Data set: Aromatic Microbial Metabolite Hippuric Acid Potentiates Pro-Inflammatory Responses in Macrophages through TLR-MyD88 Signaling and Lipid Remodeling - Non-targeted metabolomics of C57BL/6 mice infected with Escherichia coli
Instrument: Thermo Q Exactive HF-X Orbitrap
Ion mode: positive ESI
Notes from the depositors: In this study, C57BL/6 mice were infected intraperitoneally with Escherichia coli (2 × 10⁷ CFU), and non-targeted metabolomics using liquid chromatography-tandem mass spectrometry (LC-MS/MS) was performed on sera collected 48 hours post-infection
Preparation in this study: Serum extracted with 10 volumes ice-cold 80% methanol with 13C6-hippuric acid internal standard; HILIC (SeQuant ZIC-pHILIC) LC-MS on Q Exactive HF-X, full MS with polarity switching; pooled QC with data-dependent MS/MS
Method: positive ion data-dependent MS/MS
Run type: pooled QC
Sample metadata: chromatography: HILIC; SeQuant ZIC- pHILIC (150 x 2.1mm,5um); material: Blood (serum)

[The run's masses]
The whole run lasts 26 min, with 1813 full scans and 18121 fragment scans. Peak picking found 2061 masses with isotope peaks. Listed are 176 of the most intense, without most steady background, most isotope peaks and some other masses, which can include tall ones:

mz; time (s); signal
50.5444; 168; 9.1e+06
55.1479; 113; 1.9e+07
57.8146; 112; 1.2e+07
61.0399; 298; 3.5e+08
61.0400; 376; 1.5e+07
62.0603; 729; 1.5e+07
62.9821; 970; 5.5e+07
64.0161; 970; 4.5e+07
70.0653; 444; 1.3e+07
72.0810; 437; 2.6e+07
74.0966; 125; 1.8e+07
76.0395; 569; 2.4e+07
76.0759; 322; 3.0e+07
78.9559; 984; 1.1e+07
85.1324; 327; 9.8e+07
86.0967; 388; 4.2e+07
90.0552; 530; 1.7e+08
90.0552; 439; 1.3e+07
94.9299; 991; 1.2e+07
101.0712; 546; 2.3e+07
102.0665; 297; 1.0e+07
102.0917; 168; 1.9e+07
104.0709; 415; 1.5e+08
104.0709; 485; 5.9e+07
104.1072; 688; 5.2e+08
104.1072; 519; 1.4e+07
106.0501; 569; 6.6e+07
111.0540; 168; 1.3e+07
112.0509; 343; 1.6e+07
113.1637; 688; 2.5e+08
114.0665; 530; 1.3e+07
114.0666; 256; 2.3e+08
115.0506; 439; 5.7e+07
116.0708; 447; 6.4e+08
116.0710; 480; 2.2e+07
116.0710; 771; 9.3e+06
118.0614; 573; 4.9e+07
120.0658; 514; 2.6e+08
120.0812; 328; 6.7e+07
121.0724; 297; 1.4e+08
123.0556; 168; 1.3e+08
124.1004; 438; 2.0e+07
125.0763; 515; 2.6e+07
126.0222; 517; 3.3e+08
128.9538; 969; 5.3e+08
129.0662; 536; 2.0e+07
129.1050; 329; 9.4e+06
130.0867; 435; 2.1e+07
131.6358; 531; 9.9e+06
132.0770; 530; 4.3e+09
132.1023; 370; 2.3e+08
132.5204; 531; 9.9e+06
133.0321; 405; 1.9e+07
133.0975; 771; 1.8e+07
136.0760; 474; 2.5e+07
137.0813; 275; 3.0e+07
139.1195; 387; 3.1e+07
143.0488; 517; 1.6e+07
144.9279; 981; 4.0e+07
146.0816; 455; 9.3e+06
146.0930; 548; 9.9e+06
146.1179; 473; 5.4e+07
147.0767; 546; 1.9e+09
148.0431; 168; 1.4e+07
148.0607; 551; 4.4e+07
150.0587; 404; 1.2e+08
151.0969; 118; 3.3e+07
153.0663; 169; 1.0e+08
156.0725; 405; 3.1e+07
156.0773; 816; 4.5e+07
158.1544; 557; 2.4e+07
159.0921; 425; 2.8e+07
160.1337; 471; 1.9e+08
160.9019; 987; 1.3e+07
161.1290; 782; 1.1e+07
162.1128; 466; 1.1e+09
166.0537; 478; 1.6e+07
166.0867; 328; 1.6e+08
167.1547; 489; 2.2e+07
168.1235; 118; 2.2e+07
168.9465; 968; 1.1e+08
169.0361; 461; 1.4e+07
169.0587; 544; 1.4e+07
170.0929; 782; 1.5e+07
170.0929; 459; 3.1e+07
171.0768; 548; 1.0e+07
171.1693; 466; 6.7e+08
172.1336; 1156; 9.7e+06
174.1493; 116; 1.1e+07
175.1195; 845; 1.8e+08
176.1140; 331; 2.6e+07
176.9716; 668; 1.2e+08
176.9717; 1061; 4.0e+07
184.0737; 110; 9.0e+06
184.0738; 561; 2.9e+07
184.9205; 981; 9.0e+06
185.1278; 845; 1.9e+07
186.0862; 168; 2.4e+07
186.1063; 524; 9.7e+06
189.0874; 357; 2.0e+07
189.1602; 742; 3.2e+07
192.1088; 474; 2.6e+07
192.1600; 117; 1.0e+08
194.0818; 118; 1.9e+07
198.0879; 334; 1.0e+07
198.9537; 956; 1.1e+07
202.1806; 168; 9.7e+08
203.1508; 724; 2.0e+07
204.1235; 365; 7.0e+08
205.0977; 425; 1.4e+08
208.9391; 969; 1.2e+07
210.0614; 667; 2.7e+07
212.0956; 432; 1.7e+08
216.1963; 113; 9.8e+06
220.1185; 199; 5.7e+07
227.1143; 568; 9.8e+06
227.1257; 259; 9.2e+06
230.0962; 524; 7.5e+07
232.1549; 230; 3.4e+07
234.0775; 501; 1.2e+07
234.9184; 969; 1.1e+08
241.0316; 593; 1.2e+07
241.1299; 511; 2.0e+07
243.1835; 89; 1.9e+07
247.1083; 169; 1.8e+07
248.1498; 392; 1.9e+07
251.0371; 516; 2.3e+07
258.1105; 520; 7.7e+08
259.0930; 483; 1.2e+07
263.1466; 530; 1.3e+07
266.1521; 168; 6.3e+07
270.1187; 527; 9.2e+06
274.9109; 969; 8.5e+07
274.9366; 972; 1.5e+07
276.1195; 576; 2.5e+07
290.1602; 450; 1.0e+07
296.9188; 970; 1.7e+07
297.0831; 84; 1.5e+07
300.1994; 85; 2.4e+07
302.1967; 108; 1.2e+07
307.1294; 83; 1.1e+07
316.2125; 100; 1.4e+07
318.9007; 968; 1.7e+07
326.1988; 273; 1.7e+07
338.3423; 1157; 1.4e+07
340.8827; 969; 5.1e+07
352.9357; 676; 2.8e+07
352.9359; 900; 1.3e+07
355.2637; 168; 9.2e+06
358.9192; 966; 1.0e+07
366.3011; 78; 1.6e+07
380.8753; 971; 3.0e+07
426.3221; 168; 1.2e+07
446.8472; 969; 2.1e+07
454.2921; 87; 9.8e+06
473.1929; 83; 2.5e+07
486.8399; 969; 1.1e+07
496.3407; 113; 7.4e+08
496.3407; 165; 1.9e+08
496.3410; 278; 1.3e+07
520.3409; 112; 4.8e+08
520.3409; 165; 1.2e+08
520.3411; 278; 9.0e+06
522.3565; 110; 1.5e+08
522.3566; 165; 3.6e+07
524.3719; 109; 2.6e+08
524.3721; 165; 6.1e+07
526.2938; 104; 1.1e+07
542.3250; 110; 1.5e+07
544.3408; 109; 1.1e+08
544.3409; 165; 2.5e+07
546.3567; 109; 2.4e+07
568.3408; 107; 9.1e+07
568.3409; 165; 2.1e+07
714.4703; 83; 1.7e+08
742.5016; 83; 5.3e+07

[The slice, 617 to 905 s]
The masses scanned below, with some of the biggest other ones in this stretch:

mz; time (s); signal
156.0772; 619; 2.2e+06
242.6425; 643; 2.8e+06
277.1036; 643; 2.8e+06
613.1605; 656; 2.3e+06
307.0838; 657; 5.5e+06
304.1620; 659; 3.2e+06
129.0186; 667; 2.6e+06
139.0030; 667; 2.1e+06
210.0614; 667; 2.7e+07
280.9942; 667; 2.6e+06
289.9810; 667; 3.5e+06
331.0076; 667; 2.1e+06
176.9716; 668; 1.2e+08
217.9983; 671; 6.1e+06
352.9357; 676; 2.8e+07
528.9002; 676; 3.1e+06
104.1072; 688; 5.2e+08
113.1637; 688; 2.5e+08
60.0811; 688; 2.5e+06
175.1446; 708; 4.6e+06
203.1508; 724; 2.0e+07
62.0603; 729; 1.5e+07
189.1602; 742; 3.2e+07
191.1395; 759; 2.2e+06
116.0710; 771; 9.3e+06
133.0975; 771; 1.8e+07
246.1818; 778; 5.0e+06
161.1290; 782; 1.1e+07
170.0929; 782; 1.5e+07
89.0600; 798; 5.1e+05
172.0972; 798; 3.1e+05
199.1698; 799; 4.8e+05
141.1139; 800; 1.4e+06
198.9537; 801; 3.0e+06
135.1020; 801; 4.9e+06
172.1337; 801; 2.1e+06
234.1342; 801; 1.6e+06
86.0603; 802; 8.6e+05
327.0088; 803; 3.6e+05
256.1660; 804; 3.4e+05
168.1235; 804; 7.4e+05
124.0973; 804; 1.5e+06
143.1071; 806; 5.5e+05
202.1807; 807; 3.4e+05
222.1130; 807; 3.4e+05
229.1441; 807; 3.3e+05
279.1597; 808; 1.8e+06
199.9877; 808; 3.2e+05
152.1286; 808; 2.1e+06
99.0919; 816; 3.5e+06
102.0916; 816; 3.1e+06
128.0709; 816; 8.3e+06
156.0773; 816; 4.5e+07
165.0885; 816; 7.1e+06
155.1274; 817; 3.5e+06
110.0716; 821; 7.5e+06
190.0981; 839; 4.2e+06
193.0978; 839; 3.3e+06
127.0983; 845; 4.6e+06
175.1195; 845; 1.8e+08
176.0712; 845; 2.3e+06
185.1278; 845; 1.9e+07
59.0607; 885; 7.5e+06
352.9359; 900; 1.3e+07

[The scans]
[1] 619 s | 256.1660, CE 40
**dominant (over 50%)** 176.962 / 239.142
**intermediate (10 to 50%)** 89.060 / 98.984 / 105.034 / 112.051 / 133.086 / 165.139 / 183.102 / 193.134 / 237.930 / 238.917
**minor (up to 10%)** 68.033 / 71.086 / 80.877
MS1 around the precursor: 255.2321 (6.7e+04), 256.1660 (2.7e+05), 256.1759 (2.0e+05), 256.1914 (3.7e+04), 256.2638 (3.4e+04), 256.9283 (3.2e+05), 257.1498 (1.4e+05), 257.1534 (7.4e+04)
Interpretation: Ion formula probably C12H22N3O3+. This spectrum alone may not be enough to confirm it. The spectrum may be mixed.

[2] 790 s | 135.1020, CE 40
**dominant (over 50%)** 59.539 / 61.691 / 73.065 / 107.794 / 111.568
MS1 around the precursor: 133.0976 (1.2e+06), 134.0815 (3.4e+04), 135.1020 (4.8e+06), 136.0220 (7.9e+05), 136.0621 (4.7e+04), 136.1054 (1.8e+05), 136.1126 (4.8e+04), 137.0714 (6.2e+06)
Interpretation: Composition C6H15O3+; not identified further. Another ion of the same compound would help confirm this. Much of the strong signal is not assigned to this ion.

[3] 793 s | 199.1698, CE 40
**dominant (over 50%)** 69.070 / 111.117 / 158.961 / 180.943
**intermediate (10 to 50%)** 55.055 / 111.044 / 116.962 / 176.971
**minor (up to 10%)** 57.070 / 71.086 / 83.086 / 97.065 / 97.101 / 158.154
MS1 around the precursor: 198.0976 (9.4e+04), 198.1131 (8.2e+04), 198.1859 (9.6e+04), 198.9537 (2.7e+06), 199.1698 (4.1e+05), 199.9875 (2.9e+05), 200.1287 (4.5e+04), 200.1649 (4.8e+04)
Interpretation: Composition C12H23O2+; not identified further. The spectrum may be mixed.

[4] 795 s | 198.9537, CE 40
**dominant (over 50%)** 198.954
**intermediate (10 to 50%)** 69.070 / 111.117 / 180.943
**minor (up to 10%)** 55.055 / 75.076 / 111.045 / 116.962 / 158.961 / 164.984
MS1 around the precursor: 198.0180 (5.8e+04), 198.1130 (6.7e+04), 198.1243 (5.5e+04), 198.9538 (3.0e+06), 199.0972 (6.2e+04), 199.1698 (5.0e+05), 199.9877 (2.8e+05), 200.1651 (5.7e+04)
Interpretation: Composition CH6NaO6P2+; not identified further.

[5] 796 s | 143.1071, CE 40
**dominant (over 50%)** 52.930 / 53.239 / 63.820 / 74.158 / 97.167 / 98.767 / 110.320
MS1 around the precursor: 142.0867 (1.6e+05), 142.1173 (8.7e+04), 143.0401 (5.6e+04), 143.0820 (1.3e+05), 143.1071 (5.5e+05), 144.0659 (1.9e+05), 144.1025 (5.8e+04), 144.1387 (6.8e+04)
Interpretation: Ion formula probably C8H15O2+. This scan alone may not settle the call. Much of the strong signal is not assigned to this ion.

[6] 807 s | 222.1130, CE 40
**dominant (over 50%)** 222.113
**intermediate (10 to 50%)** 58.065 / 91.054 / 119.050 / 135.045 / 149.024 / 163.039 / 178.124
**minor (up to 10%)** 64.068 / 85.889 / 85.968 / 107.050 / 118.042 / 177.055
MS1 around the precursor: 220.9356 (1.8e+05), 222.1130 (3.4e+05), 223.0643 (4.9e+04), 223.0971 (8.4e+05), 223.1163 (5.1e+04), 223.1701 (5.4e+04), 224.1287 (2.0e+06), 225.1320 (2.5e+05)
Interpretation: Ion C12H16NO3+, likely [M]+ of C12H16NO3; structure open.
Candidates for C12H16NO3 [M]+, with the chance of each: C[N+](C)(C)CC(=O)c1ccc(C(=O)O)cc1 (in silico), p=20% | other, p=80%
Peak formulas, by exact mass: m/z 222.113 precursor | m/z 178.124 C11H16NO+ | m/z 177.055 C10H9O3+ | m/z 163.039 C9H7O3+ | m/z 149.024 C8H5O3+ | m/z 135.045 C8H7O2+ | m/z 119.050 C8H7O+ | m/z 118.042 C8H6O+• | m/z 107.050 C7H7O+ | m/z 91.054 C7H7+ | m/z 58.065 C3H8N+

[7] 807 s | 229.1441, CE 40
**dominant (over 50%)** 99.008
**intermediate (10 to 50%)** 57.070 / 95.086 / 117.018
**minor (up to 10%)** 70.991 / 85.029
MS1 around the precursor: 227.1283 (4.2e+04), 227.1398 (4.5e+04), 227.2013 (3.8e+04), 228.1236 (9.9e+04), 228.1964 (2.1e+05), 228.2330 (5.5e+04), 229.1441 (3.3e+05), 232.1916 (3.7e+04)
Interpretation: Ion C12H21O4+, likely [M+H]+ of C12H20O4; structure open.
Peak formulas, by exact mass: m/z 117.018 C4H5O4+ | m/z 99.008 C4H3O3+ | m/z 95.086 C7H11+ | m/z 85.029 C4H5O2+ | m/z 57.070 C4H9+

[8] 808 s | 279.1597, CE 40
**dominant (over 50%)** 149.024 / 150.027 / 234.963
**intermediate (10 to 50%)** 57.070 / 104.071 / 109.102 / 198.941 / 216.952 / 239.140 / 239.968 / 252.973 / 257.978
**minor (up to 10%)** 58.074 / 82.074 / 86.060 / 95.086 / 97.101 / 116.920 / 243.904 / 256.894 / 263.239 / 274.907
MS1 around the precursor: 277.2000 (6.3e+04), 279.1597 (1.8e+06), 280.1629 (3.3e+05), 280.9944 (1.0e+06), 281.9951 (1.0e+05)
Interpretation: Tentatively Dibutyl phthalate, CCCCOC(=O)c1ccccc1C(=O)OCCCC or a related isomer (C16H22O4, [M+H]+). Much of the strong signal is not assigned to this ion.

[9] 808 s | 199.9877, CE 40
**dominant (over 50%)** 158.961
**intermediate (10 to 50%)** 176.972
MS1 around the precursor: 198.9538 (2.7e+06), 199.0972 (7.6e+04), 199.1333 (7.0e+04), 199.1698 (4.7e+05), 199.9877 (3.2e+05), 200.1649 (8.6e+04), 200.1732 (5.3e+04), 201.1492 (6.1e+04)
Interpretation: Ion formula probably C3H8NO5P2+.
Peak formulas, by exact mass: m/z 158.961 CH5O5P2+

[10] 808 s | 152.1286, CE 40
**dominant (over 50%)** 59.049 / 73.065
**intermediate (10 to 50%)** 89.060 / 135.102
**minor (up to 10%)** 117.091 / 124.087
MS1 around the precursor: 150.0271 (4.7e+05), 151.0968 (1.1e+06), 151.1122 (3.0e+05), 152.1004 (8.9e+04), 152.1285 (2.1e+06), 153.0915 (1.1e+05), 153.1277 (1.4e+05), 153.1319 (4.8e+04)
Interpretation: Ion C6H18NO3+, likely [M+NH4]+ of C6H14O3; structure open.
Candidates for C6H14O3 [M+NH4]+, with the chance of each: 2-(2-Ethoxyethoxy)ethanol, CCOCCOCCO, p=60% | other, p=40%
Peak formulas, by exact mass: m/z 135.102 C6H15O3+ | m/z 117.091 C6H13O2+ | m/z 89.060 C4H9O2+ | m/z 73.065 C4H9O+ | m/z 59.049 C3H7O+

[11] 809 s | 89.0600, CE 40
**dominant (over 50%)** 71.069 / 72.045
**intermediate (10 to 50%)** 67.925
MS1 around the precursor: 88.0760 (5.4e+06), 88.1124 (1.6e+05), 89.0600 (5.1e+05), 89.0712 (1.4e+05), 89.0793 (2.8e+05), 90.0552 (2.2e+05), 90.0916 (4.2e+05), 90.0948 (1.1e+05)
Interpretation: Ion formula probably C4H9O2+. Possibly formed in the source.

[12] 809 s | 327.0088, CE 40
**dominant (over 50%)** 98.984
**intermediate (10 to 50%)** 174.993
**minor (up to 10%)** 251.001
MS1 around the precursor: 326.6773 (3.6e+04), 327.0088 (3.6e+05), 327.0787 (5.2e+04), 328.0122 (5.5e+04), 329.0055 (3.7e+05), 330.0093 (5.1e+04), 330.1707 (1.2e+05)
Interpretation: Ion formula probably C9H19Cl3O4P+.

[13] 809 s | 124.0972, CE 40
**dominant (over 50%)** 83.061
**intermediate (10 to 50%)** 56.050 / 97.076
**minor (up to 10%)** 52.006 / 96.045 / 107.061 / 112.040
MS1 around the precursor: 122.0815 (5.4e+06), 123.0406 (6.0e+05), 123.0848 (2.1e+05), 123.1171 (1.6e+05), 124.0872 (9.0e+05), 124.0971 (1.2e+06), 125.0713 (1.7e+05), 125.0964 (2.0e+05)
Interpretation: Not annotated.

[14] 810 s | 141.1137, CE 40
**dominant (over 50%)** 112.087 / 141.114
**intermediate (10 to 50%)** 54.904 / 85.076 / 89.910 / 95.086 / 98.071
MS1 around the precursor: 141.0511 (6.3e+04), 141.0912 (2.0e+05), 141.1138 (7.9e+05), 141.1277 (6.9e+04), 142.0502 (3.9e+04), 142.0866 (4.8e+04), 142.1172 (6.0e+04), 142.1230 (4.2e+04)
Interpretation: Likely Methenamine, C1N2CN3CN1CN(C2)C3 or a close isomer (C6H12N4, [M+H]+).
Candidates for C6H12N4 [M+H]+, with the chance of each: Methenamine, C1N2CN3CN1CN(C2)C3, p=36% | 1,3,5,7-tetrazatricyclo[5.1.1.13,5]decane, C1N2CN1CN1CN(C1)C2, p=9% | 1,2,3,4,5,6,7,8-octahydropyrazino[2,3-b]pyrazine, C1CNC2=C(N1)NCCN2, p=3% | other, p=52%
Peak formulas, by exact mass: m/z 141.114 precursor | m/z 112.087 C5H10N3+ | m/z 98.071 C4H8N3+ | m/z 85.076 C4H9N2+

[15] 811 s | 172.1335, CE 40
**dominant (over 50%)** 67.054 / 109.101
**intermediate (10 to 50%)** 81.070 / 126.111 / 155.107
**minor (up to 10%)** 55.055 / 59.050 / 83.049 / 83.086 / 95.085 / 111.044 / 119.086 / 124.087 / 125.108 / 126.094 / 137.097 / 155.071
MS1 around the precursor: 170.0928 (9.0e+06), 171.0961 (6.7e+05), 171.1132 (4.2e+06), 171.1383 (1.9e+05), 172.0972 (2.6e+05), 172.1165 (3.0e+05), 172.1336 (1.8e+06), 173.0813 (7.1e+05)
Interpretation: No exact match. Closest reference: FA 9:2 ([M+H]+ 155.1067), shifted by +17.0265 (+H3N). That gives C9H18NO2+. Treat the relationship as a lead only.
Peak formulas, by exact mass: m/z 155.107 C9H15O2+ | m/z 137.097 C9H13O+ | m/z 119.086 C9H11+ | m/z 109.101 C8H13+ | m/z 95.085 C7H11+ | m/z 83.086 C6H11+ | m/z 81.070 C6H9+ | m/z 67.054 C5H7+ | m/z 59.050 C3H7O+ | m/z 55.055 C4H7+

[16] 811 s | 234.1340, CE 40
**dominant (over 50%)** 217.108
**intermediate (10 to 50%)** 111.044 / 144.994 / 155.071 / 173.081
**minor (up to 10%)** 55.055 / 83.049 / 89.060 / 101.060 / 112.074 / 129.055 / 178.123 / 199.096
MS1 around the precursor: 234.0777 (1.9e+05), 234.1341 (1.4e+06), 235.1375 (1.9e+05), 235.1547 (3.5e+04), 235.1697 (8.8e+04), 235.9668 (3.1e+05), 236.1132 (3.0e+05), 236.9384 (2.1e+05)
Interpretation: Composition C10H20NO5+; not identified further.
Peak formulas, by exact mass: m/z 217.108 C10H17O5+ | m/z 173.081 C8H13O4+ | m/z 155.071 C8H11O3+ | m/z 129.055 C6H9O3+ | m/z 111.044 C6H7O2+ | m/z 101.060 C5H9O2+ | m/z 89.060 C4H9O2+ | m/z 83.049 C5H7O+ | m/z 55.055 C4H7+

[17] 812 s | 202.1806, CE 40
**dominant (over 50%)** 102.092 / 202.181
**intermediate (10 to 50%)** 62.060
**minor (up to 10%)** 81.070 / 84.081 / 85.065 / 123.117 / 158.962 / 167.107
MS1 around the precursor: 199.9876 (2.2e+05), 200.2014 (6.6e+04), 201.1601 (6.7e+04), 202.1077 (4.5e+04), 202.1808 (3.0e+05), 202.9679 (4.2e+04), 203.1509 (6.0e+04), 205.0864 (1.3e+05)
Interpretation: Putatively 4-Hydroxy-1-(2-hydroxyethyl)-2,2,6,6-tetramethylpiperidine (C11H23NO2, [M+H]+): CC1(C)CC(O)CC(C)(C)N1CCO.
Peak formulas, by exact mass: m/z 202.181 precursor | m/z 123.117 C9H15+ | m/z 102.092 C5H12NO+ | m/z 85.065 C5H9O+ | m/z 84.081 C5H10N+ tetrahydropyridinium (piperidine type) | m/z 81.070 C6H9+ | m/z 62.060 C2H8NO+

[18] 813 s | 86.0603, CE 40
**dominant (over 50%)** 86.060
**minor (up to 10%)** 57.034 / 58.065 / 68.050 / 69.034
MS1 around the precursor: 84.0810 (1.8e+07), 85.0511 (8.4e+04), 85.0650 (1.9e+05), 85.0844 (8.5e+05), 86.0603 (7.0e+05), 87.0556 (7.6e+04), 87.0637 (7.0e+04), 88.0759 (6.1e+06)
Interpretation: Tentatively 2-Pyrrolidinone, OC1=NCCC1 or a related isomer (C4H7NO, [M+H]+).
Candidates, with the chance of each: 2-Pyrrolidinone, OC1=NCCC1 as [M+H]+, p=32% | gamma-Aminobutyric acid, NCCCC(=O)O as [M+H-H2O]+, p=5% | other, p=63%
Peak formulas, by exact mass: m/z 86.060 precursor | m/z 69.034 C4H5O+ | m/z 68.050 C4H6N+ | m/z 58.065 C3H8N+ | m/z 57.034 C3H5O+

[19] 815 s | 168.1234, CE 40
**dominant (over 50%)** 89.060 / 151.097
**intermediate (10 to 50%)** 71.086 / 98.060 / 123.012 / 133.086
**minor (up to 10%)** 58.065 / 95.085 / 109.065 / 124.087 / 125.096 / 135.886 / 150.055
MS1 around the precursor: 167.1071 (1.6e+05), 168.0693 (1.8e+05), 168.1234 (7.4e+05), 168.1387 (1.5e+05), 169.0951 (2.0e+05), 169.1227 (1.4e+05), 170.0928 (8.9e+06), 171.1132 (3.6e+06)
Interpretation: Composition C6H18NO4+; not identified further.
Peak formulas, by exact mass: m/z 151.097 C6H15O4+ | m/z 133.086 C6H13O3+ | m/z 89.060 C4H9O2+ | m/z 71.086 C5H11+

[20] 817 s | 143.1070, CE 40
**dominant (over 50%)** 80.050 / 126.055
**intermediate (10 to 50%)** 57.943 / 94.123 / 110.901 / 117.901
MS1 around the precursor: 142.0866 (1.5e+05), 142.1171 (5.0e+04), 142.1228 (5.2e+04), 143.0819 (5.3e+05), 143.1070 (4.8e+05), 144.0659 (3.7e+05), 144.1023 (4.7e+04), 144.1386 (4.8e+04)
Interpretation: Ion C8H15O2+, likely [M+H]+ of C8H14O2; structure open. Much of the strong signal is not assigned to this ion. The spectrum may be mixed.

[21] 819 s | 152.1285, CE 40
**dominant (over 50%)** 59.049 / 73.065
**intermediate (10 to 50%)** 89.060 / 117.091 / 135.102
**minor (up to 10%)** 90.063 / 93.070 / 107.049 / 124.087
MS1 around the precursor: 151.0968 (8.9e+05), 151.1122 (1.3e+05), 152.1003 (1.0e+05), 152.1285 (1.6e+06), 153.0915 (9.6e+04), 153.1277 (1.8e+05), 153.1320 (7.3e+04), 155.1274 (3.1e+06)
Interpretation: Ion C6H18NO3+, likely [M+NH4]+ of C6H14O3; structure open. Class: Organooxygen compounds.
Candidates for C6H14O3 [M+NH4]+, with the chance of each: 2-(2-Ethoxyethoxy)ethanol, CCOCCOCCO, p=59% | other, p=41%
Peak formulas, by exact mass: m/z 135.102 C6H15O3+ | m/z 117.091 C6H13O2+ | m/z 89.060 C4H9O2+ | m/z 73.065 C4H9O+ | m/z 59.049 C3H7O+

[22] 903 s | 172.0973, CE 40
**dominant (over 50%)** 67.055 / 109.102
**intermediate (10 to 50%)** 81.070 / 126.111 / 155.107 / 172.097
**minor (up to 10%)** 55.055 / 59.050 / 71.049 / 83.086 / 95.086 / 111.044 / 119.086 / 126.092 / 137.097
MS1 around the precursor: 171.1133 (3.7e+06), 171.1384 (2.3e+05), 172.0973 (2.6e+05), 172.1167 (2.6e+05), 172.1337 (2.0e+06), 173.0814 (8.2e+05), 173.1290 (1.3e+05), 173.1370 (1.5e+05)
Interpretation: Composition C8H14NO3+; not identified further. The spectrum may be mixed.

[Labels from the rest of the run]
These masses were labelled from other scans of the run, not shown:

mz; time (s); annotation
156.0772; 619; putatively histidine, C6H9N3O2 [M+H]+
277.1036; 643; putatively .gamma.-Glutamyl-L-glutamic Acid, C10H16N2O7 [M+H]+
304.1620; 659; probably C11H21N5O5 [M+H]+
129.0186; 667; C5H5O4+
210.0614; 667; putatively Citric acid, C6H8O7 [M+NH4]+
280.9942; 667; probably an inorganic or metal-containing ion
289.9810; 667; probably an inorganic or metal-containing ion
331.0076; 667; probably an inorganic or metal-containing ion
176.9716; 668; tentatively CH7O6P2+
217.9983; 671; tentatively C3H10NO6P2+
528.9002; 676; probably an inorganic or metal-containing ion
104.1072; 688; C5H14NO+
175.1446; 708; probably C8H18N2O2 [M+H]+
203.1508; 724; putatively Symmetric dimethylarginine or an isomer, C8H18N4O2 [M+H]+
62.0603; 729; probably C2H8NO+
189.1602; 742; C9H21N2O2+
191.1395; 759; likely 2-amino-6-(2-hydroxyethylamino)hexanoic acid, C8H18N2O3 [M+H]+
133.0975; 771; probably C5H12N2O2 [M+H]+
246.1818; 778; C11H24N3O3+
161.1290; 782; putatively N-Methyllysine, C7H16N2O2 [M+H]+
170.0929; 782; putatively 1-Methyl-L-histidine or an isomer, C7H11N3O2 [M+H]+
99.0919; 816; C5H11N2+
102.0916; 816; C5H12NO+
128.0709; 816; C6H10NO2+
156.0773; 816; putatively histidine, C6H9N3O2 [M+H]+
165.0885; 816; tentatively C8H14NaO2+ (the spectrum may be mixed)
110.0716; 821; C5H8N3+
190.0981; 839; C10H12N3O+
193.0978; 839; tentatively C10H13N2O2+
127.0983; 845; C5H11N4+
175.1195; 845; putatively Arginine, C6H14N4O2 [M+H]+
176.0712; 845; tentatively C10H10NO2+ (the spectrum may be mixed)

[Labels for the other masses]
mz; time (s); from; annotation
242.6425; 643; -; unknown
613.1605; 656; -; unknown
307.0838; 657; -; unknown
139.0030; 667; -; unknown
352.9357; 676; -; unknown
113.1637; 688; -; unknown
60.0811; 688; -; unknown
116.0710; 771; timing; probably [M+H-NH3]+ of the molecule that gives 133.0975 (C5H12N2O2)
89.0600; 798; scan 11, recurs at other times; tentatively C4H9O2+ (perhaps background, or a peak's tail)
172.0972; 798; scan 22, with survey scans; probably an isotope peak of 170.0929, and not the ion that its scan alone suggests
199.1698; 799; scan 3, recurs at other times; probably C12H23O2+ (the spectrum may be mixed) (perhaps background, or a peak's tail)
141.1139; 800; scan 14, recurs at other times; likely Methenamine or an isomer, C6H12N4 [M+H]+, usually a lab contaminant (perhaps background, or a peak's tail)
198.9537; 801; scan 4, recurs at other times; probably CH6NaO6P2+ (perhaps background, or a peak's tail)
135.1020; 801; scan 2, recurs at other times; probably C6H15O3+ (the spectrum may be mixed) (perhaps background, or a peak's tail)
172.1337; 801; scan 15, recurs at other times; C9H18NO2+ (perhaps background, or a peak's tail)
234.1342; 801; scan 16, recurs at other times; C10H20NO5+ (perhaps background, or a peak's tail)
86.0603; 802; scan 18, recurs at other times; tentatively 2-Pyrrolidinone or an isomer, C4H7NO [M+H]+ (perhaps background, or a peak's tail)
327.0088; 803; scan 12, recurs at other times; tentatively C9H19Cl3O4P+ (perhaps background, or a peak's tail)
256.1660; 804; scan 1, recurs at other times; tentatively C12H22N3O3+ (the spectrum may be mixed) (perhaps background, or a peak's tail)
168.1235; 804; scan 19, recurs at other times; C6H18NO4+ (perhaps background, or a peak's tail)
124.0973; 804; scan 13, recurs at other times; unknown (perhaps background, or a peak's tail)
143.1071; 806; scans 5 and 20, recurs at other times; probably C8H14O2 [M+H]+ (the spectrum may be mixed) (perhaps background, or a peak's tail)
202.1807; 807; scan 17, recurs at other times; putatively 4-Hydroxy-1-(2-hydroxyethyl)-2,2,6,6-tetramethylpiperidine, C11H23NO2 [M+H]+, usually a lab contaminant (perhaps background, or a peak's tail)
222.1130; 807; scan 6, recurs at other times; probably C12H16NO3 [M]+ (perhaps background, or a peak's tail)
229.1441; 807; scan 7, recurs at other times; probably C12H20O4 [M+H]+ (perhaps background, or a peak's tail)
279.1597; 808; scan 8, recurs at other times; tentatively Dibutyl phthalate or an isomer, C16H22O4 [M+H]+ (the spectrum may be mixed), usually a lab contaminant (perhaps background, or a peak's tail)
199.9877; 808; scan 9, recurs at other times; tentatively C3H8NO5P2+ (perhaps background, or a peak's tail)
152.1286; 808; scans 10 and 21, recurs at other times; probably C6H14O3 [M+NH4]+ (perhaps background, or a peak's tail)
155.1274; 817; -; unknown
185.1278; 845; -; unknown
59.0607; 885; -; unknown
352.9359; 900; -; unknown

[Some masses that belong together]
- At 771 s, 2 masses probably come from one molecule, C5H12N2O2: 133.0975 [M+H]+ and 116.0710 [M+H-NH3]+.